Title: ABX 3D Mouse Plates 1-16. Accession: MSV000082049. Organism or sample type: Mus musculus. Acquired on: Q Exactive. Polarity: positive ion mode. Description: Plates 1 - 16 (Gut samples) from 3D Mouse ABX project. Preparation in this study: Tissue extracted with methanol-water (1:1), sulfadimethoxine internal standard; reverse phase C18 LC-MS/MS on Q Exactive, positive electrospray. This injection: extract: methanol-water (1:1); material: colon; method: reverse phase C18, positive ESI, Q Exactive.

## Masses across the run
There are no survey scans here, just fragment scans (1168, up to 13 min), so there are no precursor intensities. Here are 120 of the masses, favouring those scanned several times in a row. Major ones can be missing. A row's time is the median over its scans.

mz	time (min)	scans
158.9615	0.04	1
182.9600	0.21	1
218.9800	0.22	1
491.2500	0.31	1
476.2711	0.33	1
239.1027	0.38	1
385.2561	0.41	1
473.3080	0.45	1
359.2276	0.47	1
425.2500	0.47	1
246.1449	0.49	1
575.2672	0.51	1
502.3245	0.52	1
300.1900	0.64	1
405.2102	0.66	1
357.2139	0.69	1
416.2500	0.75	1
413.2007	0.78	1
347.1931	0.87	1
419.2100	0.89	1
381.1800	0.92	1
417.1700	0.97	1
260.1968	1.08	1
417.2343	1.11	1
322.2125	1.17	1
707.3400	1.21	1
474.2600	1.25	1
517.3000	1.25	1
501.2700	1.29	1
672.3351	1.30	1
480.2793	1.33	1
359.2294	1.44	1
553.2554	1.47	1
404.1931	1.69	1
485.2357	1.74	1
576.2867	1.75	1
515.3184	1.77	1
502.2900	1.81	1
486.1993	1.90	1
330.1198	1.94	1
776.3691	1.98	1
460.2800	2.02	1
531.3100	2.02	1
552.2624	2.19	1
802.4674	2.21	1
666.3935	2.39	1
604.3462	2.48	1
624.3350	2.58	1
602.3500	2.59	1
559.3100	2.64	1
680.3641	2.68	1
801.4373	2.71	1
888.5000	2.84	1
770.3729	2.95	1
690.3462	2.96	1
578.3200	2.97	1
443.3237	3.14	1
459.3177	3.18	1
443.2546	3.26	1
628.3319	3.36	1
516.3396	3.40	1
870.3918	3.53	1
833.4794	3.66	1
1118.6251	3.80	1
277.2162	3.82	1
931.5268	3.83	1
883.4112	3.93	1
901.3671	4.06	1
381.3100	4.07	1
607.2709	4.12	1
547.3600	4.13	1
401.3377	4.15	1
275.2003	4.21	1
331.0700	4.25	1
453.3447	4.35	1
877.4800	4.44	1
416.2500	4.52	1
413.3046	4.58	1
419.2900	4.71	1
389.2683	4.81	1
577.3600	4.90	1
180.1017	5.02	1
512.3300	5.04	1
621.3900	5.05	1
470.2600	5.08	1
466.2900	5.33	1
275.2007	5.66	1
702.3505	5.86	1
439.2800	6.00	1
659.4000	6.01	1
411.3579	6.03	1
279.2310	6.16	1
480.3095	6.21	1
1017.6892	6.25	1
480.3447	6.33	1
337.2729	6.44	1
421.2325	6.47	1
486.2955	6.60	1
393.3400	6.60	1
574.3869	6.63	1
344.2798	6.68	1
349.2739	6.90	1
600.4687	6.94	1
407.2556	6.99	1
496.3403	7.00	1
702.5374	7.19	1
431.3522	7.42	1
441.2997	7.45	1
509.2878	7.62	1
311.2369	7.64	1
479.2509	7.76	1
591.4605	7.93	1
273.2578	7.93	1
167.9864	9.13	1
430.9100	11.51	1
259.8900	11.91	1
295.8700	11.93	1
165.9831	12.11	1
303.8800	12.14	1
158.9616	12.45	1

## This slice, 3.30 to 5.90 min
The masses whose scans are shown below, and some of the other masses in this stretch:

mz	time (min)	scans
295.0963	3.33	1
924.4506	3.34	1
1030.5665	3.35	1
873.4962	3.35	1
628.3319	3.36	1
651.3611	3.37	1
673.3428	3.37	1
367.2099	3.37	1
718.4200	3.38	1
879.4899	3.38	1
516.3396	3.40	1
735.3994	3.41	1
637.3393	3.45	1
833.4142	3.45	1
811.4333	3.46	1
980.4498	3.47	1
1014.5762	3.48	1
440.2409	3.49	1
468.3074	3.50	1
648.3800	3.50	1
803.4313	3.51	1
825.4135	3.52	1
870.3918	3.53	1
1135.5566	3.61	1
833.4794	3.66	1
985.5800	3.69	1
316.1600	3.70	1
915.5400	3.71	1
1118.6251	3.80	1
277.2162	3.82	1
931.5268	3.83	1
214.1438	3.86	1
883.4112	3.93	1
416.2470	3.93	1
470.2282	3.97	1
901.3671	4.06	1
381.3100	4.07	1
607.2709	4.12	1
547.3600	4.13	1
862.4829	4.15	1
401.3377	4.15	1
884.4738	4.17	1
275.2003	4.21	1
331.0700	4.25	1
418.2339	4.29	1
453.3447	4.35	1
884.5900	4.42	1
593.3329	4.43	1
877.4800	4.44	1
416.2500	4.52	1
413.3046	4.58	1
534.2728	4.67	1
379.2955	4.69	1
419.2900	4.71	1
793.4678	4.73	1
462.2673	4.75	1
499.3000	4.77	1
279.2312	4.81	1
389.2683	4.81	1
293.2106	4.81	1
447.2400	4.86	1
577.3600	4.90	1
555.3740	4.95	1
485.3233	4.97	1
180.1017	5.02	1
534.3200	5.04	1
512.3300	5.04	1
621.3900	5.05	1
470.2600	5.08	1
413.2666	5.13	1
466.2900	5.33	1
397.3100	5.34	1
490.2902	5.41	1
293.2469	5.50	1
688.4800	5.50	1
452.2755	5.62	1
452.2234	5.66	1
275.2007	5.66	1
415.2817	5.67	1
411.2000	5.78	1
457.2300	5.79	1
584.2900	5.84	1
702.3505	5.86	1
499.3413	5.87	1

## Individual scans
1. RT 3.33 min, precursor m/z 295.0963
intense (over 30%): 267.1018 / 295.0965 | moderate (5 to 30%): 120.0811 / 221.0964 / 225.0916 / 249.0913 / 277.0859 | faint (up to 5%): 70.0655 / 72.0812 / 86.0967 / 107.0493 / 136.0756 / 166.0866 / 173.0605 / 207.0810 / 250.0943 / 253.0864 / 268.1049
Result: Mass differences fit H2O to 277.0859, CO to 267.1018, CH2O2 to 249.0913, C2H2O3 to 221.0964. Formula candidates: C10H19N2O6S+ 0.51. If right, neutral C10H18N2O6S, [M+H]+. If C10H19N2O6S+: fragments: 277.0859 C10H17N2O5S+, 267.1018 C9H19N2O5S+, 249.0913 C9H17N2O4S+, 225.0916 C7H17N2O4S+, 221.0964 C8H17N2O3S+, 166.0866 C9H12NO2+, 136.0756 C8H10NO+, 120.0811 C8H10N+, 107.0493 C7H7O+, 86.0967 C5H12N+, 72.0812 C4H10N+, 70.0655 C4H8N+.

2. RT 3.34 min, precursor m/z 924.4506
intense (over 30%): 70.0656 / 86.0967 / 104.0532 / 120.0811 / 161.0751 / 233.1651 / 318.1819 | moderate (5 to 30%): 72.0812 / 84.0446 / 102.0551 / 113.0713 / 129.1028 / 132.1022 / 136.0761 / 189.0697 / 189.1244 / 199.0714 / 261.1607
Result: By mass alone: 136.0761 C8H10NO+, 132.1022 C6H14NO2+, 129.1028 C6H13N2O+, 120.0811 C8H10N+, 113.0713 C5H9N2O+, 102.0551 C4H8NO2+, 86.0967 C5H12N+, 84.0446 C4H6NO+, 72.0812 C4H10N+, 70.0656 C4H8N+. Commonly read as 120.0811 (phenylalanine immonium), 86.0967 (leucine or isoleucine immonium), 84.0446 (glutamate or glutamine fragment), though other structures fit.

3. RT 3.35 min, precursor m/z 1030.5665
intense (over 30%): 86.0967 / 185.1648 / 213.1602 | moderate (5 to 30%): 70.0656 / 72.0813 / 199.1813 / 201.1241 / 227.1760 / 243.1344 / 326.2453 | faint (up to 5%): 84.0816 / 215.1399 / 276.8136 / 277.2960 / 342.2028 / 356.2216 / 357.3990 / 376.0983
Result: By mass alone: 86.0967 C5H12N+, 72.0813 C4H10N+, 70.0656 C4H8N+. Commonly read as 86.0967 (leucine or isoleucine immonium), 70.0656 (proline immonium), though other structures fit.

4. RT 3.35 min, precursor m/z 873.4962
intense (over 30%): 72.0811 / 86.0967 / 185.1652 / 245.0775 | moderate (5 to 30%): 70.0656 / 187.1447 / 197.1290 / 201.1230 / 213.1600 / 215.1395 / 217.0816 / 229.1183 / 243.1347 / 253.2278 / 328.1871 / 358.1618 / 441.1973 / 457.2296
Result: Ion formula probably C39H69N8O14+. Estimated probability 0.62.
Annotated peaks:
  70.0656 C4H8N+
  72.0811 C4H10N+
  86.0967 C5H12N+
  185.1652 C10H21N2O+
  187.1447 C9H19N2O2+
  197.1290 C10H17N2O2+
  201.1230 C9H17N2O3+
  213.1600 C11H21N2O2+
  215.1395 C10H19N2O3+
  217.0816 C8H13N2O5+
  229.1183 C10H17N2O4+
  253.2278 C15H29N2O+

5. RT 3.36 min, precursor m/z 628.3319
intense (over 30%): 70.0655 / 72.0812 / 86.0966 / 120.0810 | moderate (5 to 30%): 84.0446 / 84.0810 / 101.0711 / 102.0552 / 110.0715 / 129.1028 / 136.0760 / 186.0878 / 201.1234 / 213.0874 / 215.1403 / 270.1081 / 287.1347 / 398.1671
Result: Likely formula C27H45N7O10 ([M+H]+, ion C27H46N7O10+). A better scan would help confirm this. Estimated probability 0.77.
Annotated peaks:
  70.0655 C4H8N+
  72.0812 C4H10N+
  84.0446 C4H6NO+
  84.0810 C5H10N+
  86.0966 C5H12N+
  101.0711 C4H9N2O+
  102.0552 C4H8NO2+
  110.0715 C5H8N3+
  120.0810 C8H10N+
  129.1028 C6H13N2O+
  136.0760 C8H10NO+
  186.0878 C7H12N3O3+
  201.1234 C9H17N2O3+
  213.0874 C9H13N2O4+
  215.1403 C10H19N2O3+
  270.1081 C11H16N3O5+
  398.1671 C16H24N5O7+

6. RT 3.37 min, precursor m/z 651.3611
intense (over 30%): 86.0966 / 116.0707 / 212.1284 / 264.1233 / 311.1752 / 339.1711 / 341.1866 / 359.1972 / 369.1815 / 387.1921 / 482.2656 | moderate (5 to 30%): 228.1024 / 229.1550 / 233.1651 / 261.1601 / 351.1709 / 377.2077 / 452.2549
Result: Ion formula probably C32H51N4O10+. Estimated probability 0.64.
Annotated peaks:
  86.0966 C5H12N+
  116.0707 C5H10NO2+
  212.1284 C11H18NO3+
  228.1024 C14H14NO2+
  229.1550 C11H21N2O3+
  233.1651 C14H21N2O+
  261.1601 C15H21N2O2+
  264.1233 C14H18NO4+
  311.1752 C19H23N2O2+
  339.1711 C20H23N2O3+
  341.1866 C20H25N2O3+
  351.1709 C21H23N2O3+
  359.1972 C20H27N2O4+
  369.1815 C21H25N2O4+
  377.2077 C20H29N2O5+
  387.1921 C21H27N2O5+
  452.2549 C28H36O5+•
  482.2656 C29H38O6+•

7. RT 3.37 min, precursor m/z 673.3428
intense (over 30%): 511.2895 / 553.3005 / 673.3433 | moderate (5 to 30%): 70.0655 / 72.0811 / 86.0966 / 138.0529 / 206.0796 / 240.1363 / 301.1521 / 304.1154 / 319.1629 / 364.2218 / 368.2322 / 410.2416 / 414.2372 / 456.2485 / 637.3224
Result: Likely formula C32H50N4O10 ([M+Na]+, ion C32H50N4NaO10+). Estimated probability 0.89. Class: Carboxylic acids and derivatives.
Ranked candidates for C32H50N4O10 [M+Na]+:
  CC(C)CC(NC(=O)C(Cc1ccccc1)NCC(=O)C(O)C(O)C(O)CO)C(=O)NC(CC(C)C)C(=O)N1CCCC1C(=O)O (in silico) (6%)
  CCC(C)C(NC(=O)C(Cc1ccccc1)NCC(=O)C(O)C(O)C(O)CO)C(=O)NC(CC(C)C)C(=O)N1CCCC1C(=O)O (in silico) (3%)
  CCC(C)C(NC(=O)C(CC(C)C)NC(=O)C(Cc1ccccc1)NCC(=O)C(O)C(O)C(O)CO)C(=O)N1CCCC1C(=O)O (in silico) (3%)
  something else (88%)
Annotated peaks:
  70.0655 C4H8N+
  72.0811 C4H10N+
  86.0966 C5H12N+
  138.0529 C5H9NNaO2+
  206.0796 C9H13NNaO3+
  240.1363 C14H19NNaO+
  410.2416 C22H33N3NaO3+
  511.2895 C26H40N4NaO5+
  673.3433 C32H50N4NaO10+ (precursor)

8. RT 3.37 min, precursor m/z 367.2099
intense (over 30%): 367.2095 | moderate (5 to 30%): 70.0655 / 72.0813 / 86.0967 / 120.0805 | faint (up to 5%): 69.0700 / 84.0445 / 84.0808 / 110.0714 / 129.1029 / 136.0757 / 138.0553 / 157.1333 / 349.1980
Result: By mass alone: 138.0553 C7H8NO2+, 129.1029 C6H13N2O+, 120.0805 C8H10N+, 110.0714 C5H8N3+, 86.0967 C5H12N+, 84.0808 C5H10N+, 84.0445 C4H6NO+, 72.0813 C4H10N+, 70.0655 C4H8N+. Commonly read as 120.0805 (phenylalanine immonium), 86.0967 (leucine or isoleucine immonium), 70.0655 (proline immonium), though other structures fit. Formula candidates: C16H27N6O4+ 0.31.

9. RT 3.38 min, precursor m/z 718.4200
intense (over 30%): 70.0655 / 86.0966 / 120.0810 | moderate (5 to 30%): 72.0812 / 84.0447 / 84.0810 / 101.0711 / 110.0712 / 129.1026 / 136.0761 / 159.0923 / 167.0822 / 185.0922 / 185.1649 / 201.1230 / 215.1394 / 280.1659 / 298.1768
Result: By mass alone: 159.0923 C10H11N2+, 136.0761 C8H10NO+, 129.1026 C6H13N2O+, 120.0810 C8H10N+, 110.0712 C5H8N3+, 101.0711 C4H9N2O+, 86.0966 C5H12N+, 84.0810 C5H10N+, 84.0447 C4H6NO+, 72.0812 C4H10N+, 70.0655 C4H8N+. Commonly read as 136.0761 (tyrosine immonium), 120.0810 (phenylalanine immonium), 110.0712 (histidine immonium), though other structures fit.

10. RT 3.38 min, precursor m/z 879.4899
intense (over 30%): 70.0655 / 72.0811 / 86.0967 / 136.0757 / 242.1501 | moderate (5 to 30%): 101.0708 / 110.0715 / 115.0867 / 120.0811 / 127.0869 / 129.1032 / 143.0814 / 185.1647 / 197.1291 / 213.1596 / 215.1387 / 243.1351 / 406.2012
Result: By mass alone: 143.0814 C6H11N2O2+, 129.1032 C6H13N2O+, 127.0869 C6H11N2O+, 120.0811 C8H10N+, 115.0867 C5H11N2O+, 110.0715 C5H8N3+, 101.0708 C4H9N2O+, 86.0967 C5H12N+, 72.0811 C4H10N+, 70.0655 C4H8N+. Commonly read as 120.0811 (phenylalanine immonium), 110.0715 (histidine immonium), 86.0967 (leucine or isoleucine immonium), though other structures fit.

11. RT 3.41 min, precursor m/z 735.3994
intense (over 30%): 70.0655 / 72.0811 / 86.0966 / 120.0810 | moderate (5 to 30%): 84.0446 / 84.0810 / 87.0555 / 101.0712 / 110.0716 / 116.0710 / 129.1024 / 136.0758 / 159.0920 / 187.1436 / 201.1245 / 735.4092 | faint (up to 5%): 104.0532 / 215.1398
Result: By mass alone: 159.0920 C10H11N2+, 136.0758 C8H10NO+, 129.1024 C6H13N2O+, 120.0810 C8H10N+, 116.0710 C5H10NO2+, 101.0712 C4H9N2O+, 87.0555 C3H7N2O+, 86.0966 C5H12N+, 84.0810 C5H10N+, 84.0446 C4H6NO+, 72.0811 C4H10N+, 70.0655 C4H8N+. Commonly read as 136.0758 (tyrosine immonium), 120.0810 (phenylalanine immonium), 86.0966 (leucine or isoleucine immonium), though other structures fit.

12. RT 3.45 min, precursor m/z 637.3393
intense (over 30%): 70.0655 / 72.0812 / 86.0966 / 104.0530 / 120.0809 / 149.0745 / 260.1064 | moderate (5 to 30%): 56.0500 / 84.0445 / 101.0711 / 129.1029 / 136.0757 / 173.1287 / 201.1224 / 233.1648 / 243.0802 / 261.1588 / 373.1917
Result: By mass alone: 129.1029 C6H13N2O+, 120.0809 C8H10N+, 101.0711 C4H9N2O+, 86.0966 C5H12N+, 84.0445 C4H6NO+, 72.0812 C4H10N+, 70.0655 C4H8N+, 56.0500 C3H6N+. Commonly read as 120.0809 (phenylalanine immonium), 86.0966 (leucine or isoleucine immonium), 70.0655 (proline immonium), though other structures fit.

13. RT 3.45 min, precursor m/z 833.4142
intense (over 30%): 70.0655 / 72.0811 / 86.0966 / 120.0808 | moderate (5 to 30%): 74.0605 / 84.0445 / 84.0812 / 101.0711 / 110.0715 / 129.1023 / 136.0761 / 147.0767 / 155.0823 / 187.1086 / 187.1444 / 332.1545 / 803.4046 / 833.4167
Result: By mass alone: 147.0767 C5H11N2O3+, 136.0761 C8H10NO+, 120.0808 C8H10N+, 110.0715 C5H8N3+, 101.0711 C4H9N2O+, 86.0966 C5H12N+, 84.0812 C5H10N+, 84.0445 C4H6NO+, 74.0605 C3H8NO+, 72.0811 C4H10N+, 70.0655 C4H8N+. Commonly read as 120.0808 (phenylalanine immonium), 110.0715 (histidine immonium), 86.0966 (leucine or isoleucine immonium), though other structures fit.

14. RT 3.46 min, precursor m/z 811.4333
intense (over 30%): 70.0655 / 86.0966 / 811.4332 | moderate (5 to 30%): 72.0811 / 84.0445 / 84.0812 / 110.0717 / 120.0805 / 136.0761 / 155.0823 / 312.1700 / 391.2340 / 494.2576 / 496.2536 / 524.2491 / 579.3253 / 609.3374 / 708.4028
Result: Likely formula C38H60N8O10 ([M+Na]+, ion C38H60N8NaO10+). Another ion of the same compound would help confirm this. Estimated probability 0.88.
Annotated peaks:
  70.0655 C4H8N+
  72.0811 C4H10N+
  84.0445 C4H6NO+
  84.0812 C5H10N+
  86.0966 C5H12N+
  110.0717 C5H8N3+
  120.0805 C8H10N+
  136.0761 C8H10NO+
  155.0823 C7H11N2O2+
  811.4332 C38H60N8NaO10+ (precursor)

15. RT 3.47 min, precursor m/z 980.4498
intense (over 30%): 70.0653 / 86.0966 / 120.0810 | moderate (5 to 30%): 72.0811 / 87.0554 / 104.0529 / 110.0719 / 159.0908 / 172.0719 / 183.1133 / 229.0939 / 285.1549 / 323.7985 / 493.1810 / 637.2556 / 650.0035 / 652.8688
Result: By mass alone: 172.0719 C6H10N3O3+, 120.0810 C8H10N+, 87.0554 C3H7N2O+, 86.0966 C5H12N+, 72.0811 C4H10N+, 70.0653 C4H8N+. Commonly read as 120.0810 (phenylalanine immonium), 86.0966 (leucine or isoleucine immonium), 70.0653 (proline immonium), though other structures fit.

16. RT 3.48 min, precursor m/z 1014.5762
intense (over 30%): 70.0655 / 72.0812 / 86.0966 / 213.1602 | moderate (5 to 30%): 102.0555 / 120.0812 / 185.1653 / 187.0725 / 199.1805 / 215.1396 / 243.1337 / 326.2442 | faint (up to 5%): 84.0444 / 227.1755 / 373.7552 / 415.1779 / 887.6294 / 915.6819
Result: By mass alone: 120.0812 C8H10N+, 102.0555 C4H8NO2+, 86.0966 C5H12N+, 72.0812 C4H10N+, 70.0655 C4H8N+. Commonly read as 86.0966 (leucine or isoleucine immonium), 70.0655 (proline immonium), though other structures fit.

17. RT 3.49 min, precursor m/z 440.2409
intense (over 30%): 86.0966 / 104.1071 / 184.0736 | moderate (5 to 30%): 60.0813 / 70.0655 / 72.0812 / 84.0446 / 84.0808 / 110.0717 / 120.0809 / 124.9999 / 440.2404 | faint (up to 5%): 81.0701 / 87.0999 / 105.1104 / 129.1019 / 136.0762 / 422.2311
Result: A weak lead: PC 11:0, C19H38NO8P, [M+H]+. Estimated probability 0.91.
Annotated peaks:
  60.0813 C3H10N+
  70.0655 C4H8N+
  72.0812 C4H10N+
  84.0446 C4H6NO+
  84.0808 C5H10N+
  86.0966 C5H12N+
  104.1071 C5H14NO+
  120.0809 C8H10N+
  124.9999 C2H6O4P+
  184.0736 C5H15NO4P+
  440.2404 C19H39NO8P+ (precursor)

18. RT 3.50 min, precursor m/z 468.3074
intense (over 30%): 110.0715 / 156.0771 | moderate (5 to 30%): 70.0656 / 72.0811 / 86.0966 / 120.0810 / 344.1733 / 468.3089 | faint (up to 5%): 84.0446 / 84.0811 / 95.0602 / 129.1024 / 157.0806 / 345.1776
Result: Ion formula probably C24H42N3O6+. A better scan would help confirm this. Estimated probability 0.74.
Annotated peaks:
  70.0656 C4H8N+
  72.0811 C4H10N+
  84.0446 C4H6NO+
  84.0811 C5H10N+
  86.0966 C5H12N+
  110.0715 C5H8N3+
  120.0810 C8H10N+
  156.0771 C6H10N3O2+
  468.3089 C24H42N3O6+ (precursor)

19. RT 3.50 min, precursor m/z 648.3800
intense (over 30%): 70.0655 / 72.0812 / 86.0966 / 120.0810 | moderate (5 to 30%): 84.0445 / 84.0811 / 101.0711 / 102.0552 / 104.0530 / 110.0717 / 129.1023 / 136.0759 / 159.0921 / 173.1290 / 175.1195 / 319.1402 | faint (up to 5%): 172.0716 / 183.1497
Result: Ion formula probably C30H50N9O7+. Another ion of the same compound would help confirm this. Estimated probability 0.79.
Annotated peaks:
  70.0655 C4H8N+
  72.0812 C4H10N+
  84.0445 C4H6NO+
  84.0811 C5H10N+
  86.0966 C5H12N+
  101.0711 C4H9N2O+
  102.0552 C4H8NO2+
  110.0717 C5H8N3+
  120.0810 C8H10N+
  129.1023 C6H13N2O+
  136.0759 C8H10NO+
  159.0921 C10H11N2+
  172.0716 C6H10N3O3+
  173.1290 C8H17N2O2+
  175.1195 C6H15N4O2+
  183.1497 C10H19N2O+
  319.1402 C15H19N4O4+

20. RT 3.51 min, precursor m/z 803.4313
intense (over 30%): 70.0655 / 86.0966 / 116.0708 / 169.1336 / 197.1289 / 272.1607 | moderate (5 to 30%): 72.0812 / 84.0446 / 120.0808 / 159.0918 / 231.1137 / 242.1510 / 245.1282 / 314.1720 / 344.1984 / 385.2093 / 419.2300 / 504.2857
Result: By mass alone: 159.0918 C10H11N2+, 120.0808 C8H10N+, 116.0708 C5H10NO2+, 86.0966 C5H12N+, 84.0446 C4H6NO+, 72.0812 C4H10N+, 70.0655 C4H8N+. Commonly read as 159.0918 (tryptophan immonium), 120.0808 (phenylalanine immonium), 86.0966 (leucine or isoleucine immonium), though other structures fit.

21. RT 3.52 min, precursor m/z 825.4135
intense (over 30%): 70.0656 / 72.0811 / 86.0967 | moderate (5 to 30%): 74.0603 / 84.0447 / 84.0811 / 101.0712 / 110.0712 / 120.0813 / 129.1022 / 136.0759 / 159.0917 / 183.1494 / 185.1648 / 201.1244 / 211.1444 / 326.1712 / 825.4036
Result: By mass alone: 159.0917 C10H11N2+, 136.0759 C8H10NO+, 120.0813 C8H10N+, 110.0712 C5H8N3+, 101.0712 C4H9N2O+, 86.0967 C5H12N+, 84.0811 C5H10N+, 84.0447 C4H6NO+, 74.0603 C3H8NO+, 72.0811 C4H10N+, 70.0656 C4H8N+. Commonly read as 136.0759 (tyrosine immonium), 120.0813 (phenylalanine immonium), 110.0712 (histidine immonium), though other structures fit.

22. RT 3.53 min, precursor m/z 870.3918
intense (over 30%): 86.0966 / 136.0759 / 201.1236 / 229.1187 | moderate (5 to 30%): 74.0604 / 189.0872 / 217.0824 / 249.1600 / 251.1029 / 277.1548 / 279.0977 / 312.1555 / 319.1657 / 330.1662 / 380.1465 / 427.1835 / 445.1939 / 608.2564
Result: Ion formula probably C38H60N7O14S+. Estimated probability 0.65.
Annotated peaks:
  74.0604 C3H8NO+
  86.0966 C5H12N+
  136.0759 C8H10NO+
  189.0872 C7H13N2O4+
  201.1236 C9H17N2O3+
  229.1187 C10H17N2O4+
  249.1600 C14H21N2O2+
  251.1029 C12H15N2O4+
  277.1548 C15H21N2O3+
  279.0977 C13H15N2O5+
  312.1555 C14H22N3O5+

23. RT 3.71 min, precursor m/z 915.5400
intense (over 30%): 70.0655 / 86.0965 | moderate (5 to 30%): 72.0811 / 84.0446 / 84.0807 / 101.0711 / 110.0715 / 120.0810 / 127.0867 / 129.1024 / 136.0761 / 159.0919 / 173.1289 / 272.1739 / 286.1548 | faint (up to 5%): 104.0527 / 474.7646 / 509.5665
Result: By mass alone: 173.1289 C8H17N2O2+, 159.0919 C10H11N2+, 136.0761 C8H10NO+, 129.1024 C6H13N2O+, 127.0867 C6H11N2O+, 120.0810 C8H10N+, 101.0711 C4H9N2O+, 86.0965 C5H12N+, 84.0807 C5H10N+, 84.0446 C4H6NO+, 72.0811 C4H10N+, 70.0655 C4H8N+. Commonly read as 159.0919 (tryptophan immonium), 120.0810 (phenylalanine immonium), 86.0965 (leucine or isoleucine immonium), though other structures fit.

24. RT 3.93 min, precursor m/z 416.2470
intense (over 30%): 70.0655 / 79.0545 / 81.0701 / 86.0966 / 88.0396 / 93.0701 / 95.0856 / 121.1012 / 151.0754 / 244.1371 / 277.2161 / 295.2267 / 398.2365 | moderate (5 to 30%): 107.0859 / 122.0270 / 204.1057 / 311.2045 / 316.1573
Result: Likely formula C21H37NO5S ([M+H]+, ion C21H38NO5S+). Estimated probability 0.76.
Ranked candidates for C21H37NO5S [M+H]+:
  CCCCCC(O)C(C=C=CCCCCCCCC(=O)O)SCC(N)C(=O)O (in silico) (10%)
  something else (90%)
Annotated peaks:
  70.0655 C4H8N+
  79.0545 C6H7+
  81.0701 C6H9+
  86.0966 C5H12N+
  88.0396 C3H6NO2+
  93.0701 C7H9+
  95.0856 C7H11+
  107.0859 C8H11+
  121.1012 C9H13+
  122.0270 C3H8NO2S+
  151.0754 C9H11O2+
  204.1057 C9H18NO2S+
  244.1371 C12H22NO2S+
  277.2161 C18H29O2+
  295.2267 C18H31O3+
  311.2045 C18H31O2S+
  316.1573 C15H26NO4S+
  398.2365 C21H36NO4S+

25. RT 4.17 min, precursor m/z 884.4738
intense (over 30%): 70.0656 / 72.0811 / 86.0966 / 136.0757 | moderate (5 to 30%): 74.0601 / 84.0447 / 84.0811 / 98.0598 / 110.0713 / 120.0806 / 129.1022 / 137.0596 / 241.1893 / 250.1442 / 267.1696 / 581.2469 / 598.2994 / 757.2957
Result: By mass alone: 120.0806 C8H10N+, 110.0713 C5H8N3+, 86.0966 C5H12N+, 84.0811 C5H10N+, 84.0447 C4H6NO+, 74.0601 C3H8NO+, 72.0811 C4H10N+, 70.0656 C4H8N+. Commonly read as 120.0806 (phenylalanine immonium), 110.0713 (histidine immonium), 86.0966 (leucine or isoleucine immonium), though other structures fit.

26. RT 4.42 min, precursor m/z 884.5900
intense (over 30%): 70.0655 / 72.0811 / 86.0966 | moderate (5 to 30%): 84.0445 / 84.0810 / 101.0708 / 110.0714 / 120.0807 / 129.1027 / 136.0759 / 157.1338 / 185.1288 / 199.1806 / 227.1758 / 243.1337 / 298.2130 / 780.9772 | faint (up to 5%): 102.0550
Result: By mass alone: 157.1338 C8H17N2O+, 136.0759 C8H10NO+, 129.1027 C6H13N2O+, 120.0807 C8H10N+, 110.0714 C5H8N3+, 101.0708 C4H9N2O+, 86.0966 C5H12N+, 84.0810 C5H10N+, 84.0445 C4H6NO+, 72.0811 C4H10N+, 70.0655 C4H8N+. Commonly read as 120.0807 (phenylalanine immonium), 110.0714 (histidine immonium), 86.0966 (leucine or isoleucine immonium), though other structures fit.

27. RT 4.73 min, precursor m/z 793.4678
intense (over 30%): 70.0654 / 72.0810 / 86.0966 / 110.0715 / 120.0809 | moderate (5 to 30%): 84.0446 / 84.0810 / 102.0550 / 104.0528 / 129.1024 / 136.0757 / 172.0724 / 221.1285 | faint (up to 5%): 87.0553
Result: By mass alone: 129.1024 C6H13N2O+, 120.0809 C8H10N+, 102.0550 C4H8NO2+, 86.0966 C5H12N+, 84.0810 C5H10N+, 84.0446 C4H6NO+, 72.0810 C4H10N+, 70.0654 C4H8N+. Commonly read as 120.0809 (phenylalanine immonium), 86.0966 (leucine or isoleucine immonium), 84.0810 (lysine or pipecolate immonium), though other structures fit.

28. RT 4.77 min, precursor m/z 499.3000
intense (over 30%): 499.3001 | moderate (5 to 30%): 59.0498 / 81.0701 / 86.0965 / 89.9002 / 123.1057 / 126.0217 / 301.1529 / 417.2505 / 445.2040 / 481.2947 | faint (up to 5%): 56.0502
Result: By mass alone: 86.0965 C5H12N+, 81.0701 C6H9+, 59.0498 C3H7O+, 56.0502 C3H6N+. Commonly read as 86.0965 (leucine or isoleucine immonium), though other structures fit.

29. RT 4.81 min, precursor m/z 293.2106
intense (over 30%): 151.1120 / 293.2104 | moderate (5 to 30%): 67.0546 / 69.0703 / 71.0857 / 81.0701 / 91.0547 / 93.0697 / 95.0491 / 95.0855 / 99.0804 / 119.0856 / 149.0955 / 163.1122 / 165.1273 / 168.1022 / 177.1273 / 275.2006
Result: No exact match. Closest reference: FA 18:3;O ([M+H-H2O]+ 277.2162), shifted by +15.9949 (+O). That gives C18H29O3+. The formula is firmer than the structure.
Annotated peaks:
  67.0546 C5H7+
  69.0703 C5H9+
  81.0701 C6H9+
  91.0547 C7H7+
  93.0697 C7H9+
  95.0491 C6H7O+
  95.0855 C7H11+
  99.0804 C6H11O+
  119.0856 C9H11+
  149.0955 C10H13O+
  151.1120 C10H15O+
  163.1122 C11H15O+
  165.1273 C11H17O+
  177.1273 C12H17O+
  293.2104 C18H29O3+ (precursor)

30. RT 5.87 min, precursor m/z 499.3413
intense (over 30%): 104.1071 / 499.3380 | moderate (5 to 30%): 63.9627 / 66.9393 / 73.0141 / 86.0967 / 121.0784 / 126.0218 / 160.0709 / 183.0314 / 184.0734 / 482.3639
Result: By mass alone: 104.1071 C5H14NO+, 86.0967 C5H12N+. Commonly read as 104.1071 (choline), though other structures fit.

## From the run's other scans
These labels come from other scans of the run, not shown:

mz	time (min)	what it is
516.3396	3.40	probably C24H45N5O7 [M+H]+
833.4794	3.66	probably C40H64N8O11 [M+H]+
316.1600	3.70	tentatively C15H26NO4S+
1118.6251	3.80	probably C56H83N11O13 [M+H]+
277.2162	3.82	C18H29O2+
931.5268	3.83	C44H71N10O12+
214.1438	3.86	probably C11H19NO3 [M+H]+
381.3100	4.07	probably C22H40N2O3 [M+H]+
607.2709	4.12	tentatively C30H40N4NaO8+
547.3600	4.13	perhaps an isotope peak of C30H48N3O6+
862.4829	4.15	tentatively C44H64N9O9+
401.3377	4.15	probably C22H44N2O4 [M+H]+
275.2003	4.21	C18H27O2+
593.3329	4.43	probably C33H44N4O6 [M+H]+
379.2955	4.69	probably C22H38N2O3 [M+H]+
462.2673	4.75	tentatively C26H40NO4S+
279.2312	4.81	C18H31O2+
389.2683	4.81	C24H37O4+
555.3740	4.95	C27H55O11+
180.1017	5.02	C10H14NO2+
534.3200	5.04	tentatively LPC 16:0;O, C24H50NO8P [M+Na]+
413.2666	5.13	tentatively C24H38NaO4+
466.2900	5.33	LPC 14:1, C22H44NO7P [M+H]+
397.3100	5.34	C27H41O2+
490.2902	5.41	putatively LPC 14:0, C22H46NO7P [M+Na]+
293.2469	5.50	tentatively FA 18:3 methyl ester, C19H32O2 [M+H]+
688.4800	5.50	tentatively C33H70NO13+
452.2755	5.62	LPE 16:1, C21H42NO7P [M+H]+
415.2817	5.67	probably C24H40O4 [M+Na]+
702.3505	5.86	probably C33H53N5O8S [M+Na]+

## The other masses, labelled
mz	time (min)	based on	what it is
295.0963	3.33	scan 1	unlabelled
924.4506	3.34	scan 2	unlabelled
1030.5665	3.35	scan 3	unlabelled
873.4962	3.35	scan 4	tentatively C39H69N8O14+
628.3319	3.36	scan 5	probably C27H45N7O10 [M+H]+
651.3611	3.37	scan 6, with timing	probably [M+H]+ of the molecule that gives 673.3428 (C32H50N4O10)
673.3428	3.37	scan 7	probably C32H50N4O10 [M+Na]+
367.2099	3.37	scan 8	unlabelled
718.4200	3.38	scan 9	unlabelled
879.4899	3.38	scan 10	unlabelled
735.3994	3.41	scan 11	unlabelled
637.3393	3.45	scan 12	unlabelled
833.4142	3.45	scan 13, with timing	probably [M+2Na-H]+ of the molecule that gives 811.4333 (C38H60N8O10)
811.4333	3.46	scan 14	probably C38H60N8O10 [M+Na]+
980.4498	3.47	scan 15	unlabelled
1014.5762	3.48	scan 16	unlabelled
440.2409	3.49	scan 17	tentatively PC 11:0, C19H38NO8P [M+H]+
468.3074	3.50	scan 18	tentatively C24H42N3O6+
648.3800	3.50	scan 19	tentatively C30H50N9O7+
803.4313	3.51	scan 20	unlabelled
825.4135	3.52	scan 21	unlabelled
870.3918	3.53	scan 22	tentatively C38H60N7O14S+
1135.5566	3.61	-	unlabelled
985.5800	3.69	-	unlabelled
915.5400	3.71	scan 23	unlabelled
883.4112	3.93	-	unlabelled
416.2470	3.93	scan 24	probably C21H37NO5S [M+H]+
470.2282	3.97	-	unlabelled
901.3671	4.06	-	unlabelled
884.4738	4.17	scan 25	unlabelled
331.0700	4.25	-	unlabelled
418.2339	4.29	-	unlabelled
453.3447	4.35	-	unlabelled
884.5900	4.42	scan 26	unlabelled
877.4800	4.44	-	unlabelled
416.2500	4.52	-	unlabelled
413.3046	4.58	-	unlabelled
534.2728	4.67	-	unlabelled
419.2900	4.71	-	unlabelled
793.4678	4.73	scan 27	unlabelled
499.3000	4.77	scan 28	unlabelled
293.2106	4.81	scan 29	C18H29O3+
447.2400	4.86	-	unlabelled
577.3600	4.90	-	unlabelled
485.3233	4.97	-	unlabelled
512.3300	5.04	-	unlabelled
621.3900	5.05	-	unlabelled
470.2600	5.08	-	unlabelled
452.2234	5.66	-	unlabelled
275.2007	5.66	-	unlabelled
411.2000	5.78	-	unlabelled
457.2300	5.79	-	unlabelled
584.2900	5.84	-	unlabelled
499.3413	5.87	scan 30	unlabelled

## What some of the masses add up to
- At 3.37 min, 2 masses probably come from one molecule, C32H50N4O10: 673.3428 [M+Na]+ and 651.3611 [M+H]+.
- At 3.46 min, 2 masses probably come from one molecule, C38H60N8O10: 811.4333 [M+Na]+ and 833.4142 [M+2Na-H]+.